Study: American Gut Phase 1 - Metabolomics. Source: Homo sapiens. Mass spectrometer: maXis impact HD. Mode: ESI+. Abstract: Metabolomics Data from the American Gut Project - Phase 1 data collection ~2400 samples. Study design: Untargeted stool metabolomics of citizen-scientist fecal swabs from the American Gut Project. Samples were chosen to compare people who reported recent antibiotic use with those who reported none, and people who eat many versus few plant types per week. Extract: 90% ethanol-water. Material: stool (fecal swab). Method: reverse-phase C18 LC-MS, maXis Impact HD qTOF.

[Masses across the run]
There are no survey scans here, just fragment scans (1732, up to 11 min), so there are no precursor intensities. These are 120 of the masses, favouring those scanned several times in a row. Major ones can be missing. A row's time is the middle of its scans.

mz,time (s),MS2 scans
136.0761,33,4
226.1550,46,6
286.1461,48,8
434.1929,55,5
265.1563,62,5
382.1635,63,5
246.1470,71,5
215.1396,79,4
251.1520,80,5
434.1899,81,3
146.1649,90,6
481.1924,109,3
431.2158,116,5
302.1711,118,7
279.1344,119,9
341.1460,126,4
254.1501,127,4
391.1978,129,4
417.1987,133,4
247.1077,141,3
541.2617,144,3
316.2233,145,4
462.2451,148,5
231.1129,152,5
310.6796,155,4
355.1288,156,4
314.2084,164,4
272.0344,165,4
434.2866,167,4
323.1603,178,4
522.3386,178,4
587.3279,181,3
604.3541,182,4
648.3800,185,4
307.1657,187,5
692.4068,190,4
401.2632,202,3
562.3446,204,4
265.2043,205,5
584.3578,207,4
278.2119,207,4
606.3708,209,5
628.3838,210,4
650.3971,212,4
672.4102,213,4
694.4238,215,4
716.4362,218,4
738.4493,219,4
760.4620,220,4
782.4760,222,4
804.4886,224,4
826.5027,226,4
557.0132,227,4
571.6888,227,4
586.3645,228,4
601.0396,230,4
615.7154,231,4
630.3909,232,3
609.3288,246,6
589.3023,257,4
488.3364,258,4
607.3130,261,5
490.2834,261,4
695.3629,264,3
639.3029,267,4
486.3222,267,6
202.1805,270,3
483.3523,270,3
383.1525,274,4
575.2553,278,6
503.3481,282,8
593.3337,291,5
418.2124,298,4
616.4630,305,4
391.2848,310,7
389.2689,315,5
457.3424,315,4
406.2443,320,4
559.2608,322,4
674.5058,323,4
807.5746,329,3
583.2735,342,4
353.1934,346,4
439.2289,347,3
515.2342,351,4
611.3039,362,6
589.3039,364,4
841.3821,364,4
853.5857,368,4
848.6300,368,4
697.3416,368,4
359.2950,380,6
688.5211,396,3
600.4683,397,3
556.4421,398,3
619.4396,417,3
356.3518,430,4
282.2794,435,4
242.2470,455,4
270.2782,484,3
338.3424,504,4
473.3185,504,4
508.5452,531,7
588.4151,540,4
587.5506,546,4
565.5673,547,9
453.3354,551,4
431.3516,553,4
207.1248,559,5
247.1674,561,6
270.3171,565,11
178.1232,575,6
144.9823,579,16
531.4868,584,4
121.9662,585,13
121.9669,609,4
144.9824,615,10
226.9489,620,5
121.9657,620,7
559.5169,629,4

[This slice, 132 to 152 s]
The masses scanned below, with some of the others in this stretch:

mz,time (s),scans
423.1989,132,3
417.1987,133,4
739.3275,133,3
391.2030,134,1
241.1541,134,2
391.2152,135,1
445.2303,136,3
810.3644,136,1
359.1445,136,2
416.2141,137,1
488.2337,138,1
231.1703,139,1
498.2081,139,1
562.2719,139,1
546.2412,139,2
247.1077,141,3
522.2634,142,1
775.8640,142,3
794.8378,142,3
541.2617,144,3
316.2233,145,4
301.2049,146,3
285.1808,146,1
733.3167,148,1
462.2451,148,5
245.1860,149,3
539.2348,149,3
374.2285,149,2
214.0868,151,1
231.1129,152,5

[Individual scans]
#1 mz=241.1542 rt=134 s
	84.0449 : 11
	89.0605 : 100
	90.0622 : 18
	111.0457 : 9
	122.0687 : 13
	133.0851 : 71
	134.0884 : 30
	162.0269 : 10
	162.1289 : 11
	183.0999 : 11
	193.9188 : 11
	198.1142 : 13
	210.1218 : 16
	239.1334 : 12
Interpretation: Tentative composition C12H21N2O3+. (p = 0.55).
Peaks:
- 84.0449 C4H6NO+
- 162.1289 C11H16N+

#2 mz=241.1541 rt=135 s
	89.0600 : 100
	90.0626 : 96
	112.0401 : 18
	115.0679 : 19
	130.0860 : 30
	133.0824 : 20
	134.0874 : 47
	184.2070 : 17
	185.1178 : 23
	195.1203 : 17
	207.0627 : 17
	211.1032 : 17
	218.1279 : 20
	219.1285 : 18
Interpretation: Low-mass fragments fit 112.0401 C5H6NO2+, 89.0600 C4H9O2+. No formula scored well. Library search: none.

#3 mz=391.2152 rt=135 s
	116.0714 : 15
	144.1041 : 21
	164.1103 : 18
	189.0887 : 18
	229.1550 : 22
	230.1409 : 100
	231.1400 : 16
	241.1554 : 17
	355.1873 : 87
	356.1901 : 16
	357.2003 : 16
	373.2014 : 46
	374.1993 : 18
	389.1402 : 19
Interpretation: Low-mass fragments fit 116.0714 C5H10NO2+. No formula scored well. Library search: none.

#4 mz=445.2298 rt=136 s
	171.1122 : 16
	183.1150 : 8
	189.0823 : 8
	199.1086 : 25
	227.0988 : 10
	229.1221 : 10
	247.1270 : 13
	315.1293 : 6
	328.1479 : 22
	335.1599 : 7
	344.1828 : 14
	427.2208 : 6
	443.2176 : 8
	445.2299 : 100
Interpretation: Precursor loses H2O to 427.2208. No formula scored well. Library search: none.

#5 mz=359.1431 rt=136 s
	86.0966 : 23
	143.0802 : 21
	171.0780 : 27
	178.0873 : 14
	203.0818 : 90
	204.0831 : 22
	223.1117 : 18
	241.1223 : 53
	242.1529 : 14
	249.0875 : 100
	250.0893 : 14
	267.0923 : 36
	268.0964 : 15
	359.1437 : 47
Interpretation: Tentative composition C15H23N2O8+. This scan alone may not settle the call.

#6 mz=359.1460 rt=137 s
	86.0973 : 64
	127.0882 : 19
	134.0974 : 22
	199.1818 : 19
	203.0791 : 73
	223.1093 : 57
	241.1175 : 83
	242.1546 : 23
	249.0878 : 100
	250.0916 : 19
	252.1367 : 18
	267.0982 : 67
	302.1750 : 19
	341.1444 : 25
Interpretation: Low-mass fragments fit 134.0974 C9H12N+, 86.0973 C5H12N+. No formula scored well. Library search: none.

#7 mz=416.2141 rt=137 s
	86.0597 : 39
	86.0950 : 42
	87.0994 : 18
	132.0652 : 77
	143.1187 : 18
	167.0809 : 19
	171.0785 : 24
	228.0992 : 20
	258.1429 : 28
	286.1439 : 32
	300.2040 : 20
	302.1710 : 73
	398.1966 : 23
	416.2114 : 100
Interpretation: Low-mass fragments fit 143.1187 C7H15N2O+, 132.0652 C5H10NO3+, 86.0597 C4H8NO+. No formula scored well. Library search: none.

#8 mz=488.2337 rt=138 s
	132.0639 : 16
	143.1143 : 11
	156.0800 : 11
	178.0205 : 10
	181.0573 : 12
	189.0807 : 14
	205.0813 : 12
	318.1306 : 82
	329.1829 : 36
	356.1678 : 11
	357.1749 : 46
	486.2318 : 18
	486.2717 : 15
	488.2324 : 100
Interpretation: Likely formula C24H33N5O4S ([M+H]+, ion C24H34N5O4S+). (p = 0.72).
Peaks:
- 178.0205 C8H6N2OS+•
- 189.0807 C6H13N4OS+
- 318.1306 C21H20NS+
- 329.1829 C20H27NOS+•
- 356.1678 C21H26NO2S+
- 357.1749 C19H25N4OS+
- 488.2324 C24H34N5O4S+ (precursor)
Candidates for C24H33N5O4S [M+H]+, with the chance of each:
- Cc1ncsc1-c1ccc(CNC(=O)C2CC(O)CN2C(=O)C(NC(=O)CN)C(C)(C)C)cc1, p=0.39
- something else, p=0.61

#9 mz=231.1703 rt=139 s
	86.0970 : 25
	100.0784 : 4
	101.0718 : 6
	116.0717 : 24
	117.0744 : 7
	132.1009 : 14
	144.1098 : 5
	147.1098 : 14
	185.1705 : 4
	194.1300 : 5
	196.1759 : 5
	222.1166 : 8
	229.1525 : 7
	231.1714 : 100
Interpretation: Likely formula C11H22N2O3 ([M+H]+, ion C11H23N2O3+).

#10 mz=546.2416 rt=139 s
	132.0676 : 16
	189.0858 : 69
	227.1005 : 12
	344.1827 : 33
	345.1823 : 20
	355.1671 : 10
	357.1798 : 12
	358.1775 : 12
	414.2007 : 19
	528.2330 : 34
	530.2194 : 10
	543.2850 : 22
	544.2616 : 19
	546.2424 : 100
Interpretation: Precursor loses H2O to 528.2330, C5H8O4 to 414.2007. No formula scored well. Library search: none.

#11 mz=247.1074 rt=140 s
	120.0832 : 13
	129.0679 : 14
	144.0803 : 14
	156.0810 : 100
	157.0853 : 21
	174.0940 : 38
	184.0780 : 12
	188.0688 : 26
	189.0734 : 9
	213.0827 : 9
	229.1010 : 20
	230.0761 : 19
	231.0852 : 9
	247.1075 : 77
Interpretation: Composition C13H15N2O3+; not identified further. This scan alone may not settle the call.

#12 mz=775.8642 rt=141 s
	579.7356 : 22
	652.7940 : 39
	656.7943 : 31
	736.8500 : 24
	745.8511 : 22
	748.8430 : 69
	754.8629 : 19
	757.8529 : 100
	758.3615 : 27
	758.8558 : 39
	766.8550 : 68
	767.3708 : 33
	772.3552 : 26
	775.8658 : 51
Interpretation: Precursor loses H2O to 757.8529. No formula scored well. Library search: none.

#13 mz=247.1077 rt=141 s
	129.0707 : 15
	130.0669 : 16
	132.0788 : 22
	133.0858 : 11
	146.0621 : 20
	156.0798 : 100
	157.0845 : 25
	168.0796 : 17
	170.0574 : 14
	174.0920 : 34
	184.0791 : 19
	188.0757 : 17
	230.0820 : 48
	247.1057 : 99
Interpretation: Precursor loses NH3 to 230.0820. Low-mass fragments fit 129.0707 C10H9+. No formula scored well. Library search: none.

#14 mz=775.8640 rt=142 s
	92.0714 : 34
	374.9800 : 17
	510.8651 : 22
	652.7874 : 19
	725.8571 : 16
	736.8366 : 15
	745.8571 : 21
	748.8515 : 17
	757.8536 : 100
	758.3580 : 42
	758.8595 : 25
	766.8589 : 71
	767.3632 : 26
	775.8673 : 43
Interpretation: Precursor loses H2O to 757.8536, HCN to 748.8515, CH2O to 745.8571. Low-mass fragments fit 92.0714 C3H10NO2+. No formula scored well. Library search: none.

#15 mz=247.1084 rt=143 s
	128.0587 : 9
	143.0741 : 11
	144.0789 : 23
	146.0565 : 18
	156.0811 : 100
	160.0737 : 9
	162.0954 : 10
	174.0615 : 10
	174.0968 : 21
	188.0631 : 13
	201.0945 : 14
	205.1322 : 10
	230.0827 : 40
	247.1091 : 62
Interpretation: Tentative composition C13H15N2O3+. (p = 0.88).
Peaks:
- 143.0741 C10H9N+•
- 156.0811 C11H10N+
- 230.0827 C13H12NO3+
- 247.1091 C13H15N2O3+ (precursor)
Candidates for C13H14N2O3 [M+H]+, with the chance of each:
- Hyrtioreticulin C, CC1NC(C(=O)O)Cc2c[nH]c3ccc(O)c1c23, p=0.13
- something else, p=0.87

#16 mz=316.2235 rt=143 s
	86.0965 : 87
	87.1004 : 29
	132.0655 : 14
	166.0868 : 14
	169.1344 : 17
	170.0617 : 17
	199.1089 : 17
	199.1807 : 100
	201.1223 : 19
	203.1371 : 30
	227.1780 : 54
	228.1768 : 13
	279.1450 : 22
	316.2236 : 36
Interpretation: Likely formula C15H29N3O4 ([M+H]+, ion C15H30N3O4+). This scan alone may not settle the call. (p = 0.75).
Peaks:
- 86.0965 C5H12N+
- 132.0655 C5H10NO3+
- 166.0868 C9H12NO2+
- 169.1344 C9H17N2O+
- 199.1089 C9H15N2O3+
- 199.1807 C11H23N2O+
- 316.2236 C15H30N3O4+ (precursor)
Candidates for C15H29N3O4 [M+H]+, with the chance of each:
- Leu-Leu-Ala, CC(C)CC(N)C(=O)NC(CC(C)C)C(=O)NC(C)C(=O)O, p=0.16
- Ile-Leu-Ala, CCC(C)C(N)C(=O)NC(CC(C)C)C(=O)NC(C)C(=O)O, p=0.09
- Leu-Ile-Ala, CCC(C)C(NC(=O)C(N)CC(C)C)C(=O)NC(C)C(=O)O, p=0.06
- Ile-Ile-Ala, CCC(C)C(N)C(=O)NC(C(=O)NC(C)C(=O)O)C(C)CC, p=0.06
- Leu-Ala-Leu, CC(C)CC(N)C(=O)NC(C)C(=O)NC(CC(C)C)C(=O)O, p=0.03
- something else, p=0.60

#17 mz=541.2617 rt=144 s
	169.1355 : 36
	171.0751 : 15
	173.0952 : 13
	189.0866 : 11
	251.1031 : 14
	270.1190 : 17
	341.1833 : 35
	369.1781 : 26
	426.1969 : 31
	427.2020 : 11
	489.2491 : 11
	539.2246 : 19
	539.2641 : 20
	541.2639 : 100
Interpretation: Likely formula C23H36N6O9 ([M+H]+, ion C23H37N6O9+). (p = 0.89). Class: Polypeptides. This scan alone may not settle the call.
Peaks:
- 171.0751 C5H9N5O2+•
- 173.0952 C10H11N3+•
- 189.0866 C7H13N2O4+
- 341.1833 C15H25N4O5+
- 369.1781 C16H25N4O6+
- 426.1969 C18H28N5O7+
- 541.2639 C23H37N6O9+ (precursor)

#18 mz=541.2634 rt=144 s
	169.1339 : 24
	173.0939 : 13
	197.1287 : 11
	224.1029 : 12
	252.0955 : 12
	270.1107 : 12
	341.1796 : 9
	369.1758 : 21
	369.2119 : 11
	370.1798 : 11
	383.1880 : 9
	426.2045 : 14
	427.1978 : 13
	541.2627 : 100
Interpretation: Likely formula C23H36N6O9 ([M+H]+, ion C23H37N6O9+). (p = 0.85). Class: Polypeptides. This scan alone may not settle the call.
Peaks:
- 169.1339 C9H17N2O+
- 197.1287 C10H17N2O2+
- 224.1029 C10H14N3O3+
- 369.1758 C16H25N4O6+
- 383.1880 C12H27N6O8+
- 541.2627 C23H37N6O9+ (precursor)

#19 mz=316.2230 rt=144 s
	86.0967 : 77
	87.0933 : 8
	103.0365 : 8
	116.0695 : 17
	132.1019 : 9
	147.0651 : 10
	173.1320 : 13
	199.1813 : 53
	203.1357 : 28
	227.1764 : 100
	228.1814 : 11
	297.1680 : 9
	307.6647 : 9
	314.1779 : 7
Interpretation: Tentative composition C15H30N3O4+. (p = 0.69).
Peaks:
- 86.0967 C5H12N+
- 132.1019 C6H14NO2+
- 147.0651 C6H11O4+
- 173.1320 C13H17+
- 199.1813 C11H23N2O+
- 227.1764 C12H23N2O2+
Candidates for C15H29N3O4 [M+H]+, with the chance of each:
- Leu-Leu-Ala, CC(C)CC(N)C(=O)NC(CC(C)C)C(=O)NC(C)C(=O)O, p=0.15
- Ile-Ile-Ala, CCC(C)C(N)C(=O)NC(C(=O)NC(C)C(=O)O)C(C)CC, p=0.09
- Ile-Leu-Ala, CCC(C)C(N)C(=O)NC(CC(C)C)C(=O)NC(C)C(=O)O, p=0.07
- Leu-Ile-Ala, CCC(C)C(NC(=O)C(N)CC(C)C)C(=O)NC(C)C(=O)O, p=0.05
- Ile-Ala-Ile, CCC(C)C(N)C(=O)NC(C)C(=O)NC(C(=O)O)C(C)CC, p=0.03
- something else, p=0.61

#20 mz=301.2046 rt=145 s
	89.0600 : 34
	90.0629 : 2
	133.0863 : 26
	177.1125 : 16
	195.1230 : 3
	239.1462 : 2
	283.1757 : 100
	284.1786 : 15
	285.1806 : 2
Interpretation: Low-mass fragments fit 89.0600 C4H9O2+. No formula scored well. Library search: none.

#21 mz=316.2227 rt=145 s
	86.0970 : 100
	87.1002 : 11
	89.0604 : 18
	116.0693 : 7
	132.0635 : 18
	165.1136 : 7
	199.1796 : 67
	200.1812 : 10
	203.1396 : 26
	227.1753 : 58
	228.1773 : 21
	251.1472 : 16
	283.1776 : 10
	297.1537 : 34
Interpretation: Likely formula C15H29N3O4 ([M+H]+, ion C15H30N3O4+). (p = 0.80).
Peaks:
- 86.0970 C5H12N+
- 203.1396 C9H19N2O3+
- 227.1753 C12H23N2O2+
Candidates for C15H29N3O4 [M+H]+, with the chance of each:
- Leu-Leu-Ala, CC(C)CC(N)C(=O)NC(CC(C)C)C(=O)NC(C)C(=O)O, p=0.22
- Ile-Leu-Ala, CCC(C)C(N)C(=O)NC(CC(C)C)C(=O)NC(C)C(=O)O, p=0.12
- Leu-Ile-Ala, CCC(C)C(NC(=O)C(N)CC(C)C)C(=O)NC(C)C(=O)O, p=0.09
- Ile-Ile-Ala, CCC(C)C(N)C(=O)NC(C(=O)NC(C)C(=O)O)C(C)CC, p=0.08
- Leu-Ala-Leu, CC(C)CC(N)C(=O)NC(C)C(=O)NC(CC(C)C)C(=O)O, p=0.04
- something else, p=0.45

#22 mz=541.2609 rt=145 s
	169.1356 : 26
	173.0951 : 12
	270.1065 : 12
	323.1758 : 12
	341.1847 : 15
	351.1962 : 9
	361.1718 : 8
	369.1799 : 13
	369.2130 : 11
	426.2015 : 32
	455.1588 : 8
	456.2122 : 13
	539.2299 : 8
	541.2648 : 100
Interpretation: Likely formula C23H36N6O9 ([M+H]+, ion C23H37N6O9+). (p = 0.85). Class: Polypeptides. This scan alone may not settle the call.
Peaks:
- 173.0951 C10H11N3+•
- 323.1758 C20H23N2O2+
- 351.1962 C21H25N3O2+•
- 361.1718 C14H25N4O7+
- 369.1799 C21H25N2O4+
- 541.2648 C23H37N6O9+ (precursor)

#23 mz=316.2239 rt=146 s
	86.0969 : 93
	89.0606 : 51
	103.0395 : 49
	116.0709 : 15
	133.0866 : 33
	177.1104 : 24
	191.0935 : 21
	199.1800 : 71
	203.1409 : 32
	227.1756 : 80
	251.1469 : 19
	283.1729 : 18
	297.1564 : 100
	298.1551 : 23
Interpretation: Likely formula C15H29N3O4 ([M+H]+, ion C15H30N3O4+). This scan alone may not settle the call. (p = 0.75).
Peaks:
- 86.0969 C5H12N+
- 103.0395 C4H7O3+
- 116.0709 C5H10NO2+
- 199.1800 C11H23N2O+
- 203.1409 C12H17N3+•
- 227.1756 C12H23N2O2+
Candidates for C15H29N3O4 [M+H]+, with the chance of each:
- Leu-Leu-Ala, CC(C)CC(N)C(=O)NC(CC(C)C)C(=O)NC(C)C(=O)O, p=0.16
- Ile-Leu-Ala, CCC(C)C(N)C(=O)NC(CC(C)C)C(=O)NC(C)C(=O)O, p=0.09
- Leu-Ile-Ala, CCC(C)C(NC(=O)C(N)CC(C)C)C(=O)NC(C)C(=O)O, p=0.06
- Ile-Ile-Ala, CCC(C)C(N)C(=O)NC(C(=O)NC(C)C(=O)O)C(C)CC, p=0.06
- Leu-Ala-Leu, CC(C)CC(N)C(=O)NC(C)C(=O)NC(CC(C)C)C(=O)O, p=0.03
- something else, p=0.60

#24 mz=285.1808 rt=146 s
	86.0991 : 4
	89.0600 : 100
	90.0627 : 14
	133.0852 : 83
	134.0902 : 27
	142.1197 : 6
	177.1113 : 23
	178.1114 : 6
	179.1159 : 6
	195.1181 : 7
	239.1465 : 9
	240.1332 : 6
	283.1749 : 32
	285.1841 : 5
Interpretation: Tentative composition C14H25N2O4+. This ion alone may not settle the call. (p = 0.71)

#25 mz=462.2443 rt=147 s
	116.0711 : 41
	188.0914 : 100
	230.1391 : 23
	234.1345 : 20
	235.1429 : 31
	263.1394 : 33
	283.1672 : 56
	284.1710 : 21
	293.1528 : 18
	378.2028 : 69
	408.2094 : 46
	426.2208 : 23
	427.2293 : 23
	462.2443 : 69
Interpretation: Likely formula C20H35N3O9 ([M+H]+, ion C20H36N3O9+). (p = 0.78).
Peaks:
- 116.0711 C5H10NO2+
- 188.0914 C8H14NO4+
- 230.1391 C11H20NO4+
- 234.1345 C10H20NO5+
- 283.1672 C14H23N2O4+
- 378.2028 C19H28N3O5+
- 462.2443 C20H36N3O9+ (precursor)
Candidates for C20H35N3O9 [M+H]+, with the chance of each:
- CC(C)CC(NC(=O)C(C)NCC(=O)C(O)C(O)C(O)CO)C(=O)N1CCCC1C(=O)O (in silico), p=0.11
- CCC(C)C(NC(=O)C(C)NCC(=O)C(O)C(O)C(O)CO)C(=O)N1CCCC1C(=O)O (in silico), p=0.04
- something else, p=0.85

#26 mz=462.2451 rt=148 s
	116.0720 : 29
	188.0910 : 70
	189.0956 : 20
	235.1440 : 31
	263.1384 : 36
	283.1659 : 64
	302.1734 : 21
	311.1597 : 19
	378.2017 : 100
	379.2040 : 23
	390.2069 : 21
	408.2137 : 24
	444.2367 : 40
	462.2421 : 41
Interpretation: Likely formula C20H35N3O9 ([M+H]+, ion C20H36N3O9+). (p = 0.83).
Peaks:
- 188.0910 C8H14NO4+
- 235.1440 C13H19N2O2+
- 283.1659 C14H23N2O4+
- 311.1597 C15H23N2O5+
- 378.2017 C19H28N3O5+
- 408.2137 C20H30N3O6+
- 444.2367 C20H34N3O8+
- 462.2421 C20H36N3O9+ (precursor)
Candidates for C20H35N3O9 [M+H]+, with the chance of each:
- CC(C)CC(NC(=O)C(C)NCC(=O)C(O)C(O)C(O)CO)C(=O)N1CCCC1C(=O)O (in silico), p=0.11
- CCC(C)C(NC(=O)C(C)NCC(=O)C(O)C(O)C(O)CO)C(=O)N1CCCC1C(=O)O (in silico), p=0.04
- something else, p=0.85

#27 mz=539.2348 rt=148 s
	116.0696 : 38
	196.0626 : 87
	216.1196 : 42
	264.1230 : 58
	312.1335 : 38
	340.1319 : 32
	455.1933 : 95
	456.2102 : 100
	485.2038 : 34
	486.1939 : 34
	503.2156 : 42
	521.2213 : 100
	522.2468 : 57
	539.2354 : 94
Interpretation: Precursor loses 2 H2O to 503.2156, 3 H2O to 485.2038. No formula scored well. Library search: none.

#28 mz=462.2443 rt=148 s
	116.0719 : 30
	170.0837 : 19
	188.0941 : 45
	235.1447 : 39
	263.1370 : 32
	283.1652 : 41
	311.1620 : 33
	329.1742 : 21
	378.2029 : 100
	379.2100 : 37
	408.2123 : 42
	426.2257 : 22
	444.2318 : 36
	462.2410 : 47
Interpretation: Likely formula C20H35N3O9 ([M+H]+, ion C20H36N3O9+). (p = 0.84).
Peaks:
- 170.0837 C11H10N2+•
- 188.0941 C11H12N2O+•
- 235.1447 C13H19N2O2+
- 283.1652 C14H23N2O4+
- 311.1620 C15H23N2O5+
- 329.1742 C18H23N3O3+•
- 378.2029 C19H28N3O5+
- 408.2123 C20H30N3O6+
- 426.2257 C20H32N3O7+
- 462.2410 C20H36N3O9+ (precursor)
Candidates for C20H35N3O9 [M+H]+, with the chance of each:
- CC(C)CC(NC(=O)C(C)NCC(=O)C(O)C(O)C(O)CO)C(=O)N1CCCC1C(=O)O (in silico), p=0.11
- CCC(C)C(NC(=O)C(C)NCC(=O)C(O)C(O)C(O)CO)C(=O)N1CCCC1C(=O)O (in silico), p=0.04
- something else, p=0.85

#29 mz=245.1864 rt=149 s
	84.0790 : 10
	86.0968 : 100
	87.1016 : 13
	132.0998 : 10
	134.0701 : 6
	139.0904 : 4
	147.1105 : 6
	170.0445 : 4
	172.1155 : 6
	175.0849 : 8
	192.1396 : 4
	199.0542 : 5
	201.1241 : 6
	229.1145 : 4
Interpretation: [M+H]+ of C12H24N2O3; a weak lead is Leucylleucine, CC(C)CC(N)C(=O)NC(CC(C)C)C(=O)O or something close to it. (p = 0.56). Class: Carboxylic acids and derivatives.
Peaks:
- 86.0968 C5H12N+
- 201.1241 C9H17N2O3+
Candidates for C12H24N2O3 [M+H]+, with the chance of each:
- Leucylleucine, CC(C)CC(N)C(=O)NC(CC(C)C)C(=O)O, p=0.26
- H-Leu-Ile-OH, CCC(C)C(NC(=O)C(N)CC(C)C)C(=O)O, p=0.06
- 2-[[(2S)-2-amino-4-methylpentanoyl]amino]hexanoic acid, CCCCC(NC(=O)C(N)CC(C)C)C(=O)O, p=0.06
- H-Ile-Leu-OH, CCC(C)C(N)C(=O)NC(CC(C)C)C(=O)O, p=0.03
- something else, p=0.59

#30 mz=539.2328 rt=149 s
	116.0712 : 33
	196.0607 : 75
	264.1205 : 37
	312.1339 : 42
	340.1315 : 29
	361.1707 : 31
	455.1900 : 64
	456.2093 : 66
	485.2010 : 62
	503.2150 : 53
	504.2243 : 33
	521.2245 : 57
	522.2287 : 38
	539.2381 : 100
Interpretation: Precursor loses H2O to 521.2245, 3 H2O to 485.2010. Low-mass fragments fit 116.0712 C5H10NO2+. No formula scored well. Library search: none.

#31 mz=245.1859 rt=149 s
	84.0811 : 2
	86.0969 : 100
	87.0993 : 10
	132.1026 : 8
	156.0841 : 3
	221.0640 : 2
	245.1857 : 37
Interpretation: [M+H]+ of C12H24N2O3; a weak lead is Leucylleucine, CC(C)CC(N)C(=O)NC(CC(C)C)C(=O)O or something close to it. (p = 0.52). Class: Carboxylic acids and derivatives. This scan alone may not settle the call.
Peaks:
- 86.0969 C5H12N+
- 132.1026 C6H14NO2+
- 245.1857 C12H25N2O3+ (precursor)
Candidates for C12H24N2O3 [M+H]+, with the chance of each:
- Leucylleucine, CC(C)CC(N)C(=O)NC(CC(C)C)C(=O)O, p=0.24
- H-Leu-Ile-OH, CCC(C)C(NC(=O)C(N)CC(C)C)C(=O)O, p=0.06
- 2-[[(2S)-2-amino-4-methylpentanoyl]amino]hexanoic acid, CCCCC(NC(=O)C(N)CC(C)C)C(=O)O, p=0.05
- H-Ile-Leu-OH, CCC(C)C(N)C(=O)NC(CC(C)C)C(=O)O, p=0.03
- something else, p=0.62

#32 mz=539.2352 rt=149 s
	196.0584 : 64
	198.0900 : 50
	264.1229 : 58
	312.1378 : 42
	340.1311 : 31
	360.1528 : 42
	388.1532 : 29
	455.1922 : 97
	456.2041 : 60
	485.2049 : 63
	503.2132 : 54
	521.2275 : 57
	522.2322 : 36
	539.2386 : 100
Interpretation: Precursor loses 2 H2O to 503.2132, 3 H2O to 485.2049. No formula scored well. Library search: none.

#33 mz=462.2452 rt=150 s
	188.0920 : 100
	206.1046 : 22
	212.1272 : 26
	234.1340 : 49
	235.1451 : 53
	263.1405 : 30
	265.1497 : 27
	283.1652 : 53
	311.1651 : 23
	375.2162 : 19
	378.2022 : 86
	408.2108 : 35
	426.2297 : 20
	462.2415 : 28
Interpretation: Likely formula C20H35N3O9 ([M+H]+, ion C20H36N3O9+). (p = 0.83).
Peaks:
- 188.0920 C8H14NO4+
- 206.1046 C11H14N2O2+•
- 212.1272 C11H18NO3+
- 234.1340 C10H20NO5+
- 235.1451 C13H19N2O2+
- 283.1652 C14H23N2O4+
- 378.2022 C19H28N3O5+
- 462.2415 C20H36N3O9+ (precursor)
Candidates for C20H35N3O9 [M+H]+, with the chance of each:
- CC(C)CC(NC(=O)C(C)NCC(=O)C(O)C(O)C(O)CO)C(=O)N1CCCC1C(=O)O (in silico), p=0.11
- CCC(C)C(NC(=O)C(C)NCC(=O)C(O)C(O)C(O)CO)C(=O)N1CCCC1C(=O)O (in silico), p=0.04
- something else, p=0.85

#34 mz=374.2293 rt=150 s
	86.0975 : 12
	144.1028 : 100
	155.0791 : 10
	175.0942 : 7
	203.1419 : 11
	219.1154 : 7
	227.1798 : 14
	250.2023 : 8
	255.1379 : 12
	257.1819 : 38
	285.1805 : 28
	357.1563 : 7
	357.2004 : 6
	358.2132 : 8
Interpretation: Tentative composition C17H32N3O6+. (p = 0.55).
Peaks:
- 86.0975 C5H12N+
- 144.1028 C7H14NO2+
- 203.1419 C12H17N3+•
- 250.2023 C12H28NO4+
- 255.1379 C15H17N3O+•
- 285.1805 C14H25N2O4+
- 357.2004 C17H29N2O6+

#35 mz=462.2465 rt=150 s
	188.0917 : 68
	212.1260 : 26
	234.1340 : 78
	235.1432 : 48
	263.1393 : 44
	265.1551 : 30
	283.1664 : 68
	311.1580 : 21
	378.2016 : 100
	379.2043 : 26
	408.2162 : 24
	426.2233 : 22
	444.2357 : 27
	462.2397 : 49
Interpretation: Likely formula C20H35N3O9 ([M+H]+, ion C20H36N3O9+). (p = 0.83).
Peaks:
- 188.0917 C8H14NO4+
- 234.1340 C10H20NO5+
- 235.1432 C13H19N2O2+
- 265.1551 C14H21N2O3+
- 283.1664 C14H23N2O4+
- 378.2016 C19H28N3O5+
- 426.2233 C20H32N3O7+
- 444.2357 C20H34N3O8+
- 462.2397 C20H36N3O9+ (precursor)
Candidates for C20H35N3O9 [M+H]+, with the chance of each:
- CC(C)CC(NC(=O)C(C)NCC(=O)C(O)C(O)C(O)CO)C(=O)N1CCCC1C(=O)O (in silico), p=0.11
- CCC(C)C(NC(=O)C(C)NCC(=O)C(O)C(O)C(O)CO)C(=O)N1CCCC1C(=O)O (in silico), p=0.04
- something else, p=0.85

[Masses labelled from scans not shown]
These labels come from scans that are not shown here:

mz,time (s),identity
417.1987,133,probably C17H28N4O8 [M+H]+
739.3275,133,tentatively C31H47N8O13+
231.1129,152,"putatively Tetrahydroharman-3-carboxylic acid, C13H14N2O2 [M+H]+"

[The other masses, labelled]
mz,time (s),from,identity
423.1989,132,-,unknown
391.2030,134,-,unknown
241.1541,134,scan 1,tentatively C12H21N2O3+
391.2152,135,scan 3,unknown
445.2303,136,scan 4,unknown
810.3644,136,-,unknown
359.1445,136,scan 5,tentatively C15H23N2O8+
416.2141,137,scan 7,unknown
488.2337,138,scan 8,probably C24H33N5O4S [M+H]+
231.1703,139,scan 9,probably C11H22N2O3 [M+H]+
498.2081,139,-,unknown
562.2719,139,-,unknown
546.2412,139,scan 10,unknown
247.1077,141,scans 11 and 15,probably C13H15N2O3+
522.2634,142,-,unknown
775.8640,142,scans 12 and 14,unknown
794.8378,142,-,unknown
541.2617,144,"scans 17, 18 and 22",probably C23H36N6O9 [M+H]+
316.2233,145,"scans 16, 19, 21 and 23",probably C15H29N3O4 [M+H]+
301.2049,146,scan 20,unknown
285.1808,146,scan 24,tentatively C14H25N2O4+
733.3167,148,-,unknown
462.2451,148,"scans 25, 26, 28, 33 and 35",probably C20H35N3O9 [M+H]+
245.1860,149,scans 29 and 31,"tentatively Leucylleucine or an isomer, C12H24N2O3 [M+H]+"
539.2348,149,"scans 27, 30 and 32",unknown
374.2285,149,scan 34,tentatively C17H32N3O6+
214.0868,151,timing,probably [M+H-NH3]+ of the molecule that gives 231.1129 (putatively Tetrahydroharman-3-carboxylic acid)

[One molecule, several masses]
- At 152 s, 2 masses probably come from one molecule, putatively Tetrahydroharman-3-carboxylic acid (C13H14N2O2): 231.1129 [M+H]+ and 214.0868 [M+H-NH3]+.